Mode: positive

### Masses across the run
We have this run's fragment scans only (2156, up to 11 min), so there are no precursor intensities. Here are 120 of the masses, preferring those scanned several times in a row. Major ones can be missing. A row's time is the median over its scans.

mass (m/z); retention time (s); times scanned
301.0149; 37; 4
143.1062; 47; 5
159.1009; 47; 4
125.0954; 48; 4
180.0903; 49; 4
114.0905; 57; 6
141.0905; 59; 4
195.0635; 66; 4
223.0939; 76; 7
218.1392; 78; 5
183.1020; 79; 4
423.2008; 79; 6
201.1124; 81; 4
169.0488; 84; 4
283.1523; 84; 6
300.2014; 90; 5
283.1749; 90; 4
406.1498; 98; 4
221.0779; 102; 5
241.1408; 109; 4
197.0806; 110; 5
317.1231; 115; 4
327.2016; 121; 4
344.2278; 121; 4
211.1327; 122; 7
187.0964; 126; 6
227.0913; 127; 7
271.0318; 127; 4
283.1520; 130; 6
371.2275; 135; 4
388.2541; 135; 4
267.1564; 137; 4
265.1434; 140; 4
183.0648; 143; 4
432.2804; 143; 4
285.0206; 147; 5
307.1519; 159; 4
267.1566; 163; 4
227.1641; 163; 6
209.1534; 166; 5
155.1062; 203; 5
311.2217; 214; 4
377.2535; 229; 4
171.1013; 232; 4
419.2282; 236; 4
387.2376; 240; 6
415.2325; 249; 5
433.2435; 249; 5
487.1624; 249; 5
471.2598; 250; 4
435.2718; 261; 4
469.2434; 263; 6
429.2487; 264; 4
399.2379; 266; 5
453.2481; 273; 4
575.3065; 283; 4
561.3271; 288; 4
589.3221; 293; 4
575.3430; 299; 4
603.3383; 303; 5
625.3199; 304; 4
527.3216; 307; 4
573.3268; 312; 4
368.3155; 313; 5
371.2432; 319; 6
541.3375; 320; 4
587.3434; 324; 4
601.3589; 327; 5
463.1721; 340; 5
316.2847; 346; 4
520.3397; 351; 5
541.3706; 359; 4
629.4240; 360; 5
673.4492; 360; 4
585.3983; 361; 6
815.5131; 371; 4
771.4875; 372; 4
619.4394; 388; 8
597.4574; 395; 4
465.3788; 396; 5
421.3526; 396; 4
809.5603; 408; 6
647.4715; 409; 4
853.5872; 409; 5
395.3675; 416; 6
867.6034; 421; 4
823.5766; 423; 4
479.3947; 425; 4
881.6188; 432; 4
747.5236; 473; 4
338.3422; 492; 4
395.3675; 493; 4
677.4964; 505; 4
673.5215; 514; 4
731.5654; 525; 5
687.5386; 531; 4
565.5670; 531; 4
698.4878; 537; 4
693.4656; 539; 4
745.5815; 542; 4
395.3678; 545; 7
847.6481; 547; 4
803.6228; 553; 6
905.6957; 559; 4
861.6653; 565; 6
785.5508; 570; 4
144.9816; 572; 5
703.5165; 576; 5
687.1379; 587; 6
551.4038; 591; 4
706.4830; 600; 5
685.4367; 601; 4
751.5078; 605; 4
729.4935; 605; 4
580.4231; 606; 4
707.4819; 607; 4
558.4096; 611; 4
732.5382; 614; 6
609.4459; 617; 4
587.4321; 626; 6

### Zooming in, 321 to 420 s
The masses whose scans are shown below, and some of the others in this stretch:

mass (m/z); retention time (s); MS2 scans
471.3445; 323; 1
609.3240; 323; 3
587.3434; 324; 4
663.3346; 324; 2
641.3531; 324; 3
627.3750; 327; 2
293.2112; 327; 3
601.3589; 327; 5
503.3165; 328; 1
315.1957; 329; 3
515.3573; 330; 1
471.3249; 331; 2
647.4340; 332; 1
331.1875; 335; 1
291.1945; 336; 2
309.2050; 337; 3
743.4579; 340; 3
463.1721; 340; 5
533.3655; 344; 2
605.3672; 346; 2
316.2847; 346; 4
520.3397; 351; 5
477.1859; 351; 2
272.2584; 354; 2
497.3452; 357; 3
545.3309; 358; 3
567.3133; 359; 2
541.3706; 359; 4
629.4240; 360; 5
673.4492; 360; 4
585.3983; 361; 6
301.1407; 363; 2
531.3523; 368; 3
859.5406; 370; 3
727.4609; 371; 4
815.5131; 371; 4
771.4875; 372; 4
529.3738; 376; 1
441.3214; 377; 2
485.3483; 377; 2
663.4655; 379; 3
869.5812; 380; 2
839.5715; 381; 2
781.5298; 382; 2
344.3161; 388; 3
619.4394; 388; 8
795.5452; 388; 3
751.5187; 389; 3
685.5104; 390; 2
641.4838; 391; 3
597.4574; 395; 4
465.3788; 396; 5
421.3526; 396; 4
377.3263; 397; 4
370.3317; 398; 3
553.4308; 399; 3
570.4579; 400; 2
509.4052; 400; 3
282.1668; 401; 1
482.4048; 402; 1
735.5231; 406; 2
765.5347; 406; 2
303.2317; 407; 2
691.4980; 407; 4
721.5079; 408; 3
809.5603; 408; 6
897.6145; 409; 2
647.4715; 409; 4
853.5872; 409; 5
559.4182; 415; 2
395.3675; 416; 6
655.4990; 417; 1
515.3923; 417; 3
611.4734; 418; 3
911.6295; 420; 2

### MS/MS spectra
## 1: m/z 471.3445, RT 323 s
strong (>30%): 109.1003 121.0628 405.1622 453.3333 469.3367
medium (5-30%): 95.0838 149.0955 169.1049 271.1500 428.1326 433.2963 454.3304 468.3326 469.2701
Tentative composition C30H47O4+. A better scan would help confirm this.

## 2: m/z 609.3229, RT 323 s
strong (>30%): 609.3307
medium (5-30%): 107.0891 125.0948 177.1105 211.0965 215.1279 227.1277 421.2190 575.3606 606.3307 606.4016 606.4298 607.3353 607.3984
No confident match or formula.

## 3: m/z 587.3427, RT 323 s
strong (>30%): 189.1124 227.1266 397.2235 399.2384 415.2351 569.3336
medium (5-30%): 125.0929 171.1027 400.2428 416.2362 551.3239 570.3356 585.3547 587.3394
Tentative composition C30H51O11+. A better scan would help confirm this.

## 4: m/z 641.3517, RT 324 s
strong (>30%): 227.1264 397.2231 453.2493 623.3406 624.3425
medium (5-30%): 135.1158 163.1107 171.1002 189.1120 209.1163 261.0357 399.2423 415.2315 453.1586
Neutral losses: H2O to 623.3406. Small ions: 135.1158 C10H15+.

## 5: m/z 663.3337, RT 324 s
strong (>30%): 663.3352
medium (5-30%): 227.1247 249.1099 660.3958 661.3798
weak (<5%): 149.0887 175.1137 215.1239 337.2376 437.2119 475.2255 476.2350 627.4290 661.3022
Tentative composition C33H52NaO12+. A better scan would help confirm this.

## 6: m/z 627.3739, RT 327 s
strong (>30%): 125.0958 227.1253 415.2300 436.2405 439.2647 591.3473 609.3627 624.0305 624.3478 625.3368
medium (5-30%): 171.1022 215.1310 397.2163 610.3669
Neutral losses: H2O to 609.3627. Small ions: 125.0958 C8H13O+.

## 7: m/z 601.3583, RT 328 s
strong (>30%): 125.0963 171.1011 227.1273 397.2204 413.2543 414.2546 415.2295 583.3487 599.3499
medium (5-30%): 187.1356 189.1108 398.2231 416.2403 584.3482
Small ions: 171.1011 C9H15O3+, 125.0963 C8H13O+.

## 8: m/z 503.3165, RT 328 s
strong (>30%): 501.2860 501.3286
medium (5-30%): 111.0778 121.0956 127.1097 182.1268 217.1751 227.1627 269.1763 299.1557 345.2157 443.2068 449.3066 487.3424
Unknown.

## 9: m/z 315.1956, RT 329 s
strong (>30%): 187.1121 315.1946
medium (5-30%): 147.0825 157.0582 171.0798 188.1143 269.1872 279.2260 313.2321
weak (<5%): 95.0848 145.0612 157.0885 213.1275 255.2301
[M+H]+ of C20H26O3; a weak lead is CC(C)c1ccc2c(c1)C(=O)CC1C(C)(C(=O)O)CCCC21C or something close to it.
Fragment ions: 315.1946 precursor; 213.1275 C15H17O+; 187.1121 C13H15O+; 171.0798 C12H11O+; 95.0848 C7H11+
Chance of each structure for C20H26O3 [M+H]+: CC(C)c1ccc2c(c1)C(=O)CC1C(C)(C(=O)O)CCCC21C, p=43%; not listed, p=57%

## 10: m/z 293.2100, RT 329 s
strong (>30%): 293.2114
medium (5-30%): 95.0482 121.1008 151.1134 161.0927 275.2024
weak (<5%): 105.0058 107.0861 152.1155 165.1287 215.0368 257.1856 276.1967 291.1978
The ion is C18H29O3+. A better scan would help confirm this.

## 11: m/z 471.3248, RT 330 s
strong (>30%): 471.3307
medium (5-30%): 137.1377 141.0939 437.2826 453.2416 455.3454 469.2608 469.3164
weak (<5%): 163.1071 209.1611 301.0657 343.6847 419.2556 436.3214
Small ions: 163.1071 C6H15N2O3+.

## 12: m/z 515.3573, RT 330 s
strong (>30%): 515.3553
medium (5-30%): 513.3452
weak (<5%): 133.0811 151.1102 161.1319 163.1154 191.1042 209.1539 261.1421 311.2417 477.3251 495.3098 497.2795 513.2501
Tentative composition C28H51O8+. A better scan would help confirm this.

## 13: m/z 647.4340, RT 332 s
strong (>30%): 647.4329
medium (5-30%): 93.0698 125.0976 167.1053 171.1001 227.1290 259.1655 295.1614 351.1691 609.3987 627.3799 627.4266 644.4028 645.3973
Neutral losses: HF to 627.4266. Small ions: 93.0698 C7H9+.

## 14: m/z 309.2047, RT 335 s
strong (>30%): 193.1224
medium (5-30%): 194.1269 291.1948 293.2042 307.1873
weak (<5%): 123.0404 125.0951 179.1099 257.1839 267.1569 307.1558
A weak lead: FA 18:4;O2, C18H28O4, [M+H]+. A better scan would help confirm this.
Fragment ions: 291.1948 C18H27O3+; 193.1224 C12H17O2+; 125.0951 C8H13O+

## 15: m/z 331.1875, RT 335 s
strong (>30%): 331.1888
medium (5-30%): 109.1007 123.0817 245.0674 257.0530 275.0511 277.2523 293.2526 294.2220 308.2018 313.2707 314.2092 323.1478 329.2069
Appears at about the same time as scan 14, and together they fit one molecule, C18H28O4, as [M+H]+ there and [M+Na]+ here. So this ion is probably C18H28NaO4+.

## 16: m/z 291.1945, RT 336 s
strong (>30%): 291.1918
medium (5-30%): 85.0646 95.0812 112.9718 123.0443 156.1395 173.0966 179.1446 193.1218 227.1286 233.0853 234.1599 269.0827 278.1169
Small ions: 123.0443 C7H7O2+, 85.0646 C5H9O+.

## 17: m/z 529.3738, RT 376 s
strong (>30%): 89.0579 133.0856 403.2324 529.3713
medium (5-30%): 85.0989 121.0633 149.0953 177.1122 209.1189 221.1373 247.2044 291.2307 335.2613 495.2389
The ion is C29H53O8+. Another ion of the same compound would help confirm this.
Fragment ions: 529.3713 precursor; 403.2324 C20H35O8+; 291.2307 C19H31O2+; 247.2044 C17H27O+; 149.0953 C10H13O+

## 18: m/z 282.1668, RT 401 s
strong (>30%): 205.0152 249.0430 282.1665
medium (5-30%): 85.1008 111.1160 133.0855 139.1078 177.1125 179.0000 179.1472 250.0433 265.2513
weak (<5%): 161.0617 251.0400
Small ions: 133.0855 C6H13O3+, 111.1160 C8H15+, 85.1008 C6H13+. Commonly read as 133.0855 (polyethylene glycol unit), though other structures fit.

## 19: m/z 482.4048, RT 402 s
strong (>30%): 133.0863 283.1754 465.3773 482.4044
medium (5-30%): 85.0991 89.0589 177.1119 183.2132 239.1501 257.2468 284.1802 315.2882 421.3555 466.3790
Likely formula C25H52O7 ([M+NH4]+, ion C25H56NO7+). Likely class: Organooxygen compounds.
Fragment ions: 482.4044 precursor; 465.3773 C25H53O7+; 283.1754 C12H27O7+; 257.2468 C16H33O2+
Chance of each structure for C25H52O7 [M+NH4]+: CCCCCCCCCCCCCOCCOCCOCCOCCOCCOCCO, p=33%; CC(C)CCCCCCCCCCOCCOCCOCCOCCOCCOCCO, p=15%; not listed, p=52%

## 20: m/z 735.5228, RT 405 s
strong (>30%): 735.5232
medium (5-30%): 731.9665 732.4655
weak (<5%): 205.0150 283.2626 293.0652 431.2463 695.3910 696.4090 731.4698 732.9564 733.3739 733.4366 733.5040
Tentative composition C37H76NaO12+. Another ion of the same compound would help confirm this.

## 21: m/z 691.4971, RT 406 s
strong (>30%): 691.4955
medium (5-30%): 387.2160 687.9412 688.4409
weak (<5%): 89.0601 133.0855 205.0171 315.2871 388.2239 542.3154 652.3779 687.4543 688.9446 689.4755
Small ions: 133.0855 C6H13O3+, 89.0601 C4H9O2+. Commonly read as 133.0855 (polyethylene glycol unit), 89.0601 (polyethylene glycol unit), though other structures fit.

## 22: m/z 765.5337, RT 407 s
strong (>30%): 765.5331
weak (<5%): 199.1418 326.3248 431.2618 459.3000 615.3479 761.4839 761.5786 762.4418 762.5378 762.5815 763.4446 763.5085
Tentative composition C38H78NaO13+. Another ion of the same compound would help confirm this.

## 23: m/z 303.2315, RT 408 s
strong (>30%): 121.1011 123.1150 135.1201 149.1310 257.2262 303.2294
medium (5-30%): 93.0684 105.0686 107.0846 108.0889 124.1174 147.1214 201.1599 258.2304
The ion is C20H31O2+.

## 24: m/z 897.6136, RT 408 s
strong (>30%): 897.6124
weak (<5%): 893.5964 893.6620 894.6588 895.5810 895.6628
Tentative composition C44H90NaO16+. Another ion of the same compound would help confirm this.

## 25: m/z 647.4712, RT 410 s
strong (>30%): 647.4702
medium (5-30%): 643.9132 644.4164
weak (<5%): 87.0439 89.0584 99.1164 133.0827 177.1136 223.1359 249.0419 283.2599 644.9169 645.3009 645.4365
Small ions: 99.1164 C7H15+, 87.0439 C4H7O2+.

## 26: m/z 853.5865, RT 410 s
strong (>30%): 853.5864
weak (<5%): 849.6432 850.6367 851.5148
Tentative composition C42H86NaO15+. Another ion of the same compound would help confirm this.

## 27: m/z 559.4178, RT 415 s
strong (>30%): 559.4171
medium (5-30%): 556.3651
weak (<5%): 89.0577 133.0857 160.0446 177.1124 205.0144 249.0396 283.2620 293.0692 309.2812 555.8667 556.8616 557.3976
Small ions: 133.0857 C6H13O3+. Commonly read as 133.0857 (polyethylene glycol unit), though other structures fit.

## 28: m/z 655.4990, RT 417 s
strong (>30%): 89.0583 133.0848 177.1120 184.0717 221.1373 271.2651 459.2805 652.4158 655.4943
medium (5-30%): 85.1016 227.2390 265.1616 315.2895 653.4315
Small ions: 85.1016 C6H13+.

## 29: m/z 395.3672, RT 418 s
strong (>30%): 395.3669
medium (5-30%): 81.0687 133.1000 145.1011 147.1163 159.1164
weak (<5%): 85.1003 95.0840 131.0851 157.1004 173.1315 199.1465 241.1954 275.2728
Tentative composition C29H47+. Likely class: Steroids and steroid derivatives.
Fragment ions: 395.3669 precursor; 275.2728 C20H35+; 241.1954 C18H25+; 173.1315 C13H17+; 159.1164 C12H15+; 157.1004 C12H13+; 147.1163 C11H15+; 145.1011 C11H13+; 133.1000 C10H13+; 131.0851 C10H11+; 85.1003 C6H13+; 81.0687 C6H9+
Chance of each structure: Ikshusterol, CCC(CCC(C)C1CCC2C3C(O)C=C4CC(O)CCC4(C)C3CCC12C)C(C)C as [M+H-2H2O]+, p=19%; Stigmast-4-ene-3,6-diol, CCC(CCC(C)C1CCC2C3CC(O)C4=CC(O)CCC4(C)C3CCC12C)C(C)C as [M+H-2H2O]+, p=4%; CCC(CCC(C)C1CCC2C3C=CC4=CC=CCC4(C)C3CCC12C)C(C)C as [M+H]+, p=4%; not listed, p=73%

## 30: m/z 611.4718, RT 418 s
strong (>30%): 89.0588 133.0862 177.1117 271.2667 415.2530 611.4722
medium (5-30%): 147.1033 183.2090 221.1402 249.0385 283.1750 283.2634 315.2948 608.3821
Tentative composition C32H67O10+.
Fragment ions: 611.4722 precursor; 415.2530 C18H39O10+; 283.2634 C18H35O2+; 283.1750 C12H27O7+; 177.1117 C8H17O4+; 133.0862 C6H13O3+; 89.0588 C4H9O2+
Chance of each structure for C32H66O10 [M+H]+: CCCCCCCCCCCCCCOCCOCCOCCOCCOCCOCCOCCOCCOCCO, p=35%; not listed, p=65%

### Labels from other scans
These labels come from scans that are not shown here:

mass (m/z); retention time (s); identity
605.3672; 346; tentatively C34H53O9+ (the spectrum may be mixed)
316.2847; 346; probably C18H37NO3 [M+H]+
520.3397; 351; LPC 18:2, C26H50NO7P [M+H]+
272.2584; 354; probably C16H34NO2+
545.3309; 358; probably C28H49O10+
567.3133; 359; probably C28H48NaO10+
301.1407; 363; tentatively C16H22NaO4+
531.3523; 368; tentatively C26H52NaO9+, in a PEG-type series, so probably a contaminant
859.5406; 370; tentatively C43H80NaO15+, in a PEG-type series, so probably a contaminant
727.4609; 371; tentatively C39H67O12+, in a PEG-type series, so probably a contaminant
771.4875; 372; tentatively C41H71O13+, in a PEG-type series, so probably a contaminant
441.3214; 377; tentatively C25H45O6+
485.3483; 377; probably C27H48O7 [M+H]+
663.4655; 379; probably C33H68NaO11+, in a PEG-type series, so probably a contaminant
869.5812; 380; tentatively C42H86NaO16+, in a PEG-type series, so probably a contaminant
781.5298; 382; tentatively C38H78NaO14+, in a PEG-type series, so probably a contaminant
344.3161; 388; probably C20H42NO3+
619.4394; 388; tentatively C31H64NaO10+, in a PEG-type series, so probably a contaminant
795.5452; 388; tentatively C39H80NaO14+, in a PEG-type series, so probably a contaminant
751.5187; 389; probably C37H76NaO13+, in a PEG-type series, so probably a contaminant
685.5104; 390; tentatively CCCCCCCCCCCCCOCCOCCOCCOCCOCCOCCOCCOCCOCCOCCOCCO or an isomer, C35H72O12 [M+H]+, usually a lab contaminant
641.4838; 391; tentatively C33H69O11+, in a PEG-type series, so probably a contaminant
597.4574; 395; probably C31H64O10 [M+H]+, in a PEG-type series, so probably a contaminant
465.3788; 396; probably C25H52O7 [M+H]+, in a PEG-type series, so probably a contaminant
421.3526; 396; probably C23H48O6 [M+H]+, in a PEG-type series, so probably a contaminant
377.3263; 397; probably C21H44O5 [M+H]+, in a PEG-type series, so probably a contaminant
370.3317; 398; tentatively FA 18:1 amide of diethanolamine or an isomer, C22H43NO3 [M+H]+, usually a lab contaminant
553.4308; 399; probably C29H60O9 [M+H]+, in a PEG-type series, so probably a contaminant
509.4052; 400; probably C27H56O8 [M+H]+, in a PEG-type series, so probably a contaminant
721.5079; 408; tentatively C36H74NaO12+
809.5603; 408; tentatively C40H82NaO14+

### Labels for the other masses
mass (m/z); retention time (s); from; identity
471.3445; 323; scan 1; tentatively C30H47O4+
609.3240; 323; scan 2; no label
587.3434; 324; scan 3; tentatively C30H51O11+
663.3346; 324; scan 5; tentatively C33H52NaO12+
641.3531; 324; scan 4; no label
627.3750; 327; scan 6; no label
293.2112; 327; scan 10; probably C18H29O3+
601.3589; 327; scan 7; no label
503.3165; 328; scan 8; no label
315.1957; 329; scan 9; tentatively CC(C)c1ccc2c(c1)C(=O)CC1C(C)(C(=O)O)CCCC21C or an isomer, C20H26O3 [M+H]+
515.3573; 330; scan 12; tentatively C28H51O8+
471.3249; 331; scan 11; no label
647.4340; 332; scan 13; no label
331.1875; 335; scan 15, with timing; probably [M+Na]+ of the molecule that gives 309.2050 (tentatively FA 18:4;O2)
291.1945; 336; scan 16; no label
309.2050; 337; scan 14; tentatively FA 18:4;O2, C18H28O4 [M+H]+
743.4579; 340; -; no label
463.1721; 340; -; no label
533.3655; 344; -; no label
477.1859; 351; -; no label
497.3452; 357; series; probably an ethoxylated polymer, one of a series 44.026 Da apart in neutral mass
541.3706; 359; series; probably an ethoxylated polymer, one of a series 44.026 Da apart in neutral mass
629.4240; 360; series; probably an ethoxylated polymer, one of a series 44.026 Da apart in neutral mass
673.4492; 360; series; probably an ethoxylated polymer, one of a series 44.026 Da apart in neutral mass
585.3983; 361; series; probably an ethoxylated polymer, one of a series 44.026 Da apart in neutral mass
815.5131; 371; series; probably an ethoxylated polymer, one of a series 44.026 Da apart in neutral mass
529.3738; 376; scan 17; probably C29H53O8+
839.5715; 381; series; probably an ethoxylated polymer, one of a series 44.026 Da apart in neutral mass
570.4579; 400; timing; probably [M+NH4]+ of the molecule that gives 553.4308 (C29H60O9), in a PEG-type series, so probably a contaminant
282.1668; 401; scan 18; no label
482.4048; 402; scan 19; probably C25H52O7 [M+NH4]+
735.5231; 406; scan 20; tentatively C37H76NaO12+, in a PEG-type series, so probably a contaminant
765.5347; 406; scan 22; tentatively C38H78NaO13+
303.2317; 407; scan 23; probably C20H31O2+
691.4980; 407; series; probably an ethoxylated polymer, one of a series 44.026 Da apart in neutral mass
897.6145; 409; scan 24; tentatively C44H90NaO16+
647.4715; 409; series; probably an ethoxylated polymer, one of a series 44.026 Da apart in neutral mass
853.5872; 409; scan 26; tentatively C42H86NaO15+
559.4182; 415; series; probably an ethoxylated polymer, one of a series 44.026 Da apart in neutral mass
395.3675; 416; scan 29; tentatively C29H47+
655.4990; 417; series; probably an ethoxylated polymer, one of a series 44.026 Da apart in neutral mass
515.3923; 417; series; probably an ethoxylated polymer, one of a series 44.026 Da apart in neutral mass
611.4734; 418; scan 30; tentatively C32H67O10+, in a PEG-type series, so probably a contaminant
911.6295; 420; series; probably an ethoxylated polymer, one of a series 44.026 Da apart in neutral mass

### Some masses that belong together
- At 337 s, 2 masses probably come from one molecule, tentatively FA 18:4;O2 (C18H28O4): 309.2050 [M+H]+ and 331.1875 [M+Na]+.
- At 399 s, 2 masses probably come from one molecule, C29H60O9, in a PEG-type series, so probably a contaminant: 553.4308 [M+H]+ and 570.4579 [M+NH4]+.